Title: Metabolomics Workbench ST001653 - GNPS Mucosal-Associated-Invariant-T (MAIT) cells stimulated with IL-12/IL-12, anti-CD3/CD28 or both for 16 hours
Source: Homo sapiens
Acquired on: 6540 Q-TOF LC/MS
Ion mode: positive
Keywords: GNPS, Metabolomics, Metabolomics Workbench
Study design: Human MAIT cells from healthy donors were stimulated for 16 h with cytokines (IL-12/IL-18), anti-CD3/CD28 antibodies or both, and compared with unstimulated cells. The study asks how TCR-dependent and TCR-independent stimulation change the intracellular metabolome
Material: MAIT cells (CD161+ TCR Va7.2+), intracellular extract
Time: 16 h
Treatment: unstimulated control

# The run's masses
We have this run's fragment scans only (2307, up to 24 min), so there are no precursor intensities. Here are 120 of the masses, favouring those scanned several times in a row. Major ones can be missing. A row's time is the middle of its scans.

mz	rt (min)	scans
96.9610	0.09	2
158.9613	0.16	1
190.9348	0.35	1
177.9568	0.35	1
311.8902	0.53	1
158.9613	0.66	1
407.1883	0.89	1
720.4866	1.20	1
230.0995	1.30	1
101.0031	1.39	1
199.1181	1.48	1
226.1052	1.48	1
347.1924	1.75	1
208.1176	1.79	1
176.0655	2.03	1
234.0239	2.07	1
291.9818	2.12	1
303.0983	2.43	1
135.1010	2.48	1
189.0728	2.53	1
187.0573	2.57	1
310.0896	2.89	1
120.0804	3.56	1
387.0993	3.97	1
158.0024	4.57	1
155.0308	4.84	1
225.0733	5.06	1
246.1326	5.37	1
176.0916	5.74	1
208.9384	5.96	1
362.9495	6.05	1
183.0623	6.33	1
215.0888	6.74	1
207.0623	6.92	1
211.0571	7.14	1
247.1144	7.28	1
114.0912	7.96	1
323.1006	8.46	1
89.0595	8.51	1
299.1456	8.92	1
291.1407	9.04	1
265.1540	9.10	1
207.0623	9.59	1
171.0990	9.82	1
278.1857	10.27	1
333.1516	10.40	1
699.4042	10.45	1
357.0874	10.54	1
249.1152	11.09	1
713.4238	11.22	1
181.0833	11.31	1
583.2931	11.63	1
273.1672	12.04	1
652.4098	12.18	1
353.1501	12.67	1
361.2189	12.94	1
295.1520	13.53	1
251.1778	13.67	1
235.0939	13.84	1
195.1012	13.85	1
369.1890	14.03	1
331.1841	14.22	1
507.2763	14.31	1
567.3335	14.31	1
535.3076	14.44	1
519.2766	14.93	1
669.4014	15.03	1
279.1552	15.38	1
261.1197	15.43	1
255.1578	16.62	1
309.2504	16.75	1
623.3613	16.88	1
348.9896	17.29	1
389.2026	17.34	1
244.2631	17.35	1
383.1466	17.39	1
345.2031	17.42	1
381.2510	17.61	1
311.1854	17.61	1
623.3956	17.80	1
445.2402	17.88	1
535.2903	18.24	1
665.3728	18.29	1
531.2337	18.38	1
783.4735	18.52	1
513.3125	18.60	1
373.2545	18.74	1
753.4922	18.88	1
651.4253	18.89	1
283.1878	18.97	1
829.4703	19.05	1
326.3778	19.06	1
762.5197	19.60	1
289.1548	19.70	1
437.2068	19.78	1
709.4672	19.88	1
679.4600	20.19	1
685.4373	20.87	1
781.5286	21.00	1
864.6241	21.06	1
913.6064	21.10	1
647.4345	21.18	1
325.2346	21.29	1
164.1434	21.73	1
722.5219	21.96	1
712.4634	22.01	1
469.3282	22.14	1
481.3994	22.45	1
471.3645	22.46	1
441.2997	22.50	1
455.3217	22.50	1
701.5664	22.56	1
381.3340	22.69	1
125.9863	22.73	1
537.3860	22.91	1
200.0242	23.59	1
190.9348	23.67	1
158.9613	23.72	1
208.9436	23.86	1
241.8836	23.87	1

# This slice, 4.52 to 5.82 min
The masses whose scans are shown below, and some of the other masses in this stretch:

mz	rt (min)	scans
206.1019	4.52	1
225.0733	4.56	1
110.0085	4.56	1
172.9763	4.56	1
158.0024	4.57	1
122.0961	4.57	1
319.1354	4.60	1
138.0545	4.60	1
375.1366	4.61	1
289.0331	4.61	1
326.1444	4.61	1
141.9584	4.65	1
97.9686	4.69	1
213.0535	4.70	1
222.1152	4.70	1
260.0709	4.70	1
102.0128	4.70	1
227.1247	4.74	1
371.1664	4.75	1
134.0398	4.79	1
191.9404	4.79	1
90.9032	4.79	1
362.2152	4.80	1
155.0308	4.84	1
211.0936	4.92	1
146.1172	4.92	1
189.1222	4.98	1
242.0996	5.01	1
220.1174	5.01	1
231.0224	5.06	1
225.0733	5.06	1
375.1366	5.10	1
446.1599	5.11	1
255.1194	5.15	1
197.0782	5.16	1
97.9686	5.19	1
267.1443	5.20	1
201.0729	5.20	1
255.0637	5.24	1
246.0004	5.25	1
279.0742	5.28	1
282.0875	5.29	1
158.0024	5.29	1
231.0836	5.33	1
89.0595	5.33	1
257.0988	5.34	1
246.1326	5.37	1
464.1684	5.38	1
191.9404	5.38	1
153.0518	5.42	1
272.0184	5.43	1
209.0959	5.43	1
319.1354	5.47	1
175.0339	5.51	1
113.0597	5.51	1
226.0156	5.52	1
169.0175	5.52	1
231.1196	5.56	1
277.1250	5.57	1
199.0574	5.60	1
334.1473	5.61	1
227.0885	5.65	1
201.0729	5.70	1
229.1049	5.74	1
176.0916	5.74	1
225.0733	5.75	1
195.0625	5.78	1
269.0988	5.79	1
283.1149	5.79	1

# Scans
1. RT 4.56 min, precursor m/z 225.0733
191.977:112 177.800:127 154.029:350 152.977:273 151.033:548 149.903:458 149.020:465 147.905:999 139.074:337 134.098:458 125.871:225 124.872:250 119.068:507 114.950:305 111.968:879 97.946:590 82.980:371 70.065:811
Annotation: Mass differences fit C3H2O3 to 139.074. Fragments with one fitting formula: 70.065 C4H8N+. Commonly read as 70.065 (proline immonium), though other structures fit. No confident formula. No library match.

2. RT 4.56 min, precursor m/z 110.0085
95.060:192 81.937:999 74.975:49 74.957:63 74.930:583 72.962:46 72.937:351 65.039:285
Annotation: Likely inorganic or metal-containing ion. Confidence 0.65.

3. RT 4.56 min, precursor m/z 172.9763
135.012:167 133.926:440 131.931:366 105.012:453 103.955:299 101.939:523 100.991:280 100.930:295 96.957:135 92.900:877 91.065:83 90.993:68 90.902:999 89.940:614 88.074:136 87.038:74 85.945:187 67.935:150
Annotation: Likely inorganic or metal-containing ion. Confidence 0.65.

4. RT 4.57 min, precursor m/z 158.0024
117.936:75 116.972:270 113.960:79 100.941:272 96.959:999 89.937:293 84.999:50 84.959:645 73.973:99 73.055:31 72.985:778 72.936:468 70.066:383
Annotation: Likely inorganic or metal-containing ion. Confidence 0.80.

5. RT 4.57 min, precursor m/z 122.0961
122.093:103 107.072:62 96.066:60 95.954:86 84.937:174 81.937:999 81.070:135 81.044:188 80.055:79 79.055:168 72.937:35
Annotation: The ion is C8H12N+. This scan alone may not settle the call. Much of the strong signal is not assigned to this ion.

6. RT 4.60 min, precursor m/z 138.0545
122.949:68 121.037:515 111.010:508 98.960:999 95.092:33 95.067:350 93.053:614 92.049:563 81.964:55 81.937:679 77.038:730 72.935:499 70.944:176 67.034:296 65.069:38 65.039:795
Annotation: The ion is C7H8NO2+. Much of the strong signal is not assigned to this ion.

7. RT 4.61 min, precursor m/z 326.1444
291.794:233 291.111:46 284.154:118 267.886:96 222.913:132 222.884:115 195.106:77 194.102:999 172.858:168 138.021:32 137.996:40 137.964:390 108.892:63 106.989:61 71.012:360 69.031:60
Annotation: Ion C13H20N5O5+, likely [M+H]+ of C13H19N5O5; structure open. This scan alone may not settle the call. Confidence 0.74.
Candidates for C13H19N5O5 [M+H]+, with the chance of each: OCCCNc1ncnc2c1ncn2C1OC(CO)C(O)C1O 9%; CC(CO)Nc1ncnc2c1ncn2C1OC(CO)C(O)C1O 9%; CC(O)CNc1ncnc2c1ncn2C1OC(CO)C(O)C1O 3%; not listed 79%
Peaks: 194.102 C7H16NO5+ (C6H4N4 lost); 71.012 C3H3O2+

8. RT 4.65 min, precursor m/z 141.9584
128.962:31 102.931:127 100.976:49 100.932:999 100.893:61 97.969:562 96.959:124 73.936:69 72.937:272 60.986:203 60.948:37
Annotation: Likely inorganic or metal-containing ion. Confidence 0.80.

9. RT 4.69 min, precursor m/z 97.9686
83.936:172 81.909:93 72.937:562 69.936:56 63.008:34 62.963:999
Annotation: Likely inorganic or metal-containing ion. Confidence 0.80.

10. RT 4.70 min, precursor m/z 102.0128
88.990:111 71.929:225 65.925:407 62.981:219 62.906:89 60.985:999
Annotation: Likely inorganic or metal-containing ion. This scan alone may not settle the call. Confidence 0.78.

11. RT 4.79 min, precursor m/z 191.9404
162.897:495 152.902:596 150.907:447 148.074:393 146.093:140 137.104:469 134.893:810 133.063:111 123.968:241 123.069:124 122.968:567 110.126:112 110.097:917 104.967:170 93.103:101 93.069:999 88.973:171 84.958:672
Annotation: No confident formula. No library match.

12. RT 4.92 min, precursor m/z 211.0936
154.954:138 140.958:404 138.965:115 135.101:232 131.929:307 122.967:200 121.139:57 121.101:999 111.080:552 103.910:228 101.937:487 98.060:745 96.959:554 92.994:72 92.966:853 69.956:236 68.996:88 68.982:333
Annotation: Fragments with one fitting formula: 135.101 C6H15O3+. No confident formula. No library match.

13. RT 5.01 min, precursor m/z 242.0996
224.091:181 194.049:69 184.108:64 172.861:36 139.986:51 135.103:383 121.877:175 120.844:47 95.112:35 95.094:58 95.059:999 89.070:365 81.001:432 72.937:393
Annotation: The ion is C9H17NNaO5+. Another ion of the same compound would help confirm this.

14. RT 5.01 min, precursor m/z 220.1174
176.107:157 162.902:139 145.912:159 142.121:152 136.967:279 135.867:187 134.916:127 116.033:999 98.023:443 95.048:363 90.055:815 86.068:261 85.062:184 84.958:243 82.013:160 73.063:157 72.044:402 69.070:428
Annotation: Tentatively pantothenic acid, CC(C)(CO)C(O)C(=O)NCCC(=O)O (C9H17NO5, [M+H]+). Confidence 0.61.
Candidates for C9H17NO5 [M+H]+, with the chance of each: pantothenic acid, CC(C)(CO)C(O)C(=O)NCCC(=O)O 61%; 2-[(2,4-dihydroxy-3,3-dimethylbutanoyl)amino]propanoic acid, CC(NC(=O)C(O)C(C)(C)CO)C(=O)O 3%; not listed 36%
Peaks: 116.033 C4H6NO3+ (C5H12O2 lost); 98.023 C4H4NO2+; 95.048 C6H7O+; 90.055 C3H8NO2+ (C6H10O3 lost); 72.044 C3H6NO+ (C6H12O4 lost); 69.070 C5H9+ (C4H9NO5 lost)

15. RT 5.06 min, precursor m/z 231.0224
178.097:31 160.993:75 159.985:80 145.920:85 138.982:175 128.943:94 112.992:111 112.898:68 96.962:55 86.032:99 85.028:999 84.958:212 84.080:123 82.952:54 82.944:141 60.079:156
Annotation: No confident formula. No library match.

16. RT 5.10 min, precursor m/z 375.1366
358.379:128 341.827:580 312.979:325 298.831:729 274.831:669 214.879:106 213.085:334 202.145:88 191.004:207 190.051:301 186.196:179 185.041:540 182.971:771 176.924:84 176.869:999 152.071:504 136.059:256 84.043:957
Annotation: Mass differences fit C6H10O5 to 213.085. Fragments with one fitting formula: 152.071 C8H10NO2+. No confident formula. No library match.

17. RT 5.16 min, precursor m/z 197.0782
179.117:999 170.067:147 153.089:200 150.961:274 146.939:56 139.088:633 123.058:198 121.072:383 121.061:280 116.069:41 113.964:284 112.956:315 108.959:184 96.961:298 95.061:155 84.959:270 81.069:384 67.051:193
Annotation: Mass differences fit HCN to 170.067, CO2 to 153.089. Fragments with one fitting formula: 95.061 C5H7N2+, 81.069 C6H9+. No confident formula. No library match.

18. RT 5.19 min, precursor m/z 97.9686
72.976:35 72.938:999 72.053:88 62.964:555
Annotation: Likely inorganic or metal-containing ion. This scan alone may not settle the call. Confidence 0.77.

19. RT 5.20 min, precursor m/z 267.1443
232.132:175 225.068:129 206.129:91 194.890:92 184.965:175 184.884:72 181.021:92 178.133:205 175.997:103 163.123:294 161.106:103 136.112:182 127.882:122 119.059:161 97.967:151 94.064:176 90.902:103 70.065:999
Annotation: Fragments with one fitting formula: 136.112 C9H14N+, 94.064 C6H8N+, 70.065 C4H8N+. Commonly read as 70.065 (proline immonium), though other structures fit. Tentative formulas, best first: C12H19N4O3+ 0.13. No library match.

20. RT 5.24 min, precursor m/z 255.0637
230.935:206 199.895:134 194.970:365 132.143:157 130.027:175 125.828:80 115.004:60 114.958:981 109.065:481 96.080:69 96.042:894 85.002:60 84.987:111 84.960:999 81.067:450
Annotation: Fragments with one fitting formula: 109.065 C7H9O+, 96.080 C6H10N+. No confident formula. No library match.

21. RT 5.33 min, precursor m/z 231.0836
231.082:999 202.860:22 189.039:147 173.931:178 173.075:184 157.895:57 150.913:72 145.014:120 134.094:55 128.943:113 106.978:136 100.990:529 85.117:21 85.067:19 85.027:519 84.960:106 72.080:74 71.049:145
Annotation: Fragments with one fitting formula: 85.027 C4H5O2+, 72.080 C4H10N+. No confident formula. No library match.

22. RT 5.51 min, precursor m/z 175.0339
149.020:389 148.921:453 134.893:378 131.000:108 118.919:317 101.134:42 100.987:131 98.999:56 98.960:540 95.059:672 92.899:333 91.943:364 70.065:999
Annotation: No confident formula. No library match.

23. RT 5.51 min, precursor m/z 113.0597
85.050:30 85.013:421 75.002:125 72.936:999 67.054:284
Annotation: Ion C6H9O2+, likely [M+H]+ of C6H8O2; structure open. Much of the strong signal is not assigned to this ion.

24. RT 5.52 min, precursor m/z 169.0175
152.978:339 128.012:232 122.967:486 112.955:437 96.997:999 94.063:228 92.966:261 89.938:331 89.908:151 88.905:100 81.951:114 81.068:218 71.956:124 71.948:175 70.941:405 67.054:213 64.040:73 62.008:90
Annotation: Mass differences fit C4H8 to 112.955. No confident formula. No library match.

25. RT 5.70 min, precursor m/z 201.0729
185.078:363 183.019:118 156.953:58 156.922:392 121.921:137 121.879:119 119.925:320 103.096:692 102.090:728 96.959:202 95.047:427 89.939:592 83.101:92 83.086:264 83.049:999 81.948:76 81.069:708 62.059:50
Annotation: Mass differences fit H3PO4 to 103.096. Fragments with one fitting formula: 62.059 C2H8NO+. No confident formula. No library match.

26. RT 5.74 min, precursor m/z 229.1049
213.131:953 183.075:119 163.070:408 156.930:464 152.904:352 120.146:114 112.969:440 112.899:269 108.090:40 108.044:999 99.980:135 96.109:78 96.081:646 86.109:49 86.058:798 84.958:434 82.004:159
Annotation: Fragments with one fitting formula: 108.044 C6H6NO+, 96.081 C6H10N+. No confident formula. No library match.

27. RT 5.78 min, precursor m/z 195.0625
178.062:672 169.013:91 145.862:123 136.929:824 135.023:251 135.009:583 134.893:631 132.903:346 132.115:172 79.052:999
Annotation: Tentative composition C8H12NaO4+. Much of the strong signal is not assigned to this ion.

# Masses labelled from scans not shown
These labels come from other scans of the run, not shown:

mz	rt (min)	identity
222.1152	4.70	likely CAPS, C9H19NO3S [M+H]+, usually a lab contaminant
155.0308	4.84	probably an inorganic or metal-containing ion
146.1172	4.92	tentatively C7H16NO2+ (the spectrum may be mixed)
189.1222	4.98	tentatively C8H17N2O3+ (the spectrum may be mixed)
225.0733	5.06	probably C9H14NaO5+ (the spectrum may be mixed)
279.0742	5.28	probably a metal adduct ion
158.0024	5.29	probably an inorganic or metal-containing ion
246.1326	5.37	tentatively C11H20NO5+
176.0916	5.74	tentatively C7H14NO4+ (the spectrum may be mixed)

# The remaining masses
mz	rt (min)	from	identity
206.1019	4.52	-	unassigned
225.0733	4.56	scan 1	unassigned
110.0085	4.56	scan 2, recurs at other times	probably an inorganic or metal-containing ion (perhaps background, or a peak's tail)
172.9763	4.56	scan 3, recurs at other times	probably an inorganic or metal-containing ion (perhaps background, or a peak's tail)
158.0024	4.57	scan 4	probably an inorganic or metal-containing ion
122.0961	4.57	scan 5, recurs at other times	probably C8H12N+ (the spectrum may be mixed) (perhaps background, or a peak's tail)
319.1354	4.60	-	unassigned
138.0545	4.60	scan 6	probably C7H8NO2+ (the spectrum may be mixed)
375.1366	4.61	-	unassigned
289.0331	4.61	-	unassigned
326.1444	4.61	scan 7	probably C13H19N5O5 [M+H]+
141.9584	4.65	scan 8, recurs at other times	probably an inorganic or metal-containing ion (perhaps background, or a peak's tail)
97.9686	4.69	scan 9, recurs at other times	probably an inorganic or metal-containing ion (perhaps background, or a peak's tail)
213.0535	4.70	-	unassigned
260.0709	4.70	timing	probably [M+K]+ of the molecule that gives 222.1152 (likely CAPS), usually a lab contaminant
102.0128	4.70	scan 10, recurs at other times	probably an inorganic or metal-containing ion (perhaps background, or a peak's tail)
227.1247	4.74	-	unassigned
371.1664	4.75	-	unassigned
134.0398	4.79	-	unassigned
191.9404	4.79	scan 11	unassigned
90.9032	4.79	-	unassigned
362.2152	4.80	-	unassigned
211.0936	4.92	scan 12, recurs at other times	unassigned (perhaps background, or a peak's tail)
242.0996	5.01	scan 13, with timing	probably [M+Na]+ of the molecule that gives 220.1174 (tentatively pantothenic acid)
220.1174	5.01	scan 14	tentatively pantothenic acid, C9H17NO5 [M+H]+
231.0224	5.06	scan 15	unassigned
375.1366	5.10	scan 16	unassigned
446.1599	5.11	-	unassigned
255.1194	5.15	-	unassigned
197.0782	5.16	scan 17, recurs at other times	unassigned (perhaps background, or a peak's tail)
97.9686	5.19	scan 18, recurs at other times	probably an inorganic or metal-containing ion (perhaps background, or a peak's tail)
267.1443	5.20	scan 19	unassigned
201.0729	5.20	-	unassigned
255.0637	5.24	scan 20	unassigned
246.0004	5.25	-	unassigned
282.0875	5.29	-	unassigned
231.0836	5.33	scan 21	unassigned
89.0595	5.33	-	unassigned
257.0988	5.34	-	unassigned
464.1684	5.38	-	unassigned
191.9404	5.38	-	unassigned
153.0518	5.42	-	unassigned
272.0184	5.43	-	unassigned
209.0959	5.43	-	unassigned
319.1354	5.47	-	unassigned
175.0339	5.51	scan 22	unassigned
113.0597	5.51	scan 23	probably C6H8O2 [M+H]+ (the spectrum may be mixed)
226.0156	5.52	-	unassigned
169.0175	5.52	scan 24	unassigned
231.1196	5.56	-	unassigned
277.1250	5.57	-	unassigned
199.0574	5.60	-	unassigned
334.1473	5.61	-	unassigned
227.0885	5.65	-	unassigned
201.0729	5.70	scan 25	unassigned
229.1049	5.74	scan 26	unassigned
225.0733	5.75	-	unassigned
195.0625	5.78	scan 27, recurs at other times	tentatively C8H12NaO4+ (the spectrum may be mixed) (perhaps background, or a peak's tail)
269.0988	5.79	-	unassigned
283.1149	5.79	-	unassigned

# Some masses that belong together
- At 4.70 min, 2 masses probably come from one molecule, likely CAPS (C9H19NO3S), usually a lab contaminant: 222.1152 [M+H]+ and 260.0709 [M+K]+.
- At 5.01 min, 2 masses probably come from one molecule, tentatively pantothenic acid (C9H17NO5): 220.1174 [M+H]+ and 242.0996 [M+Na]+.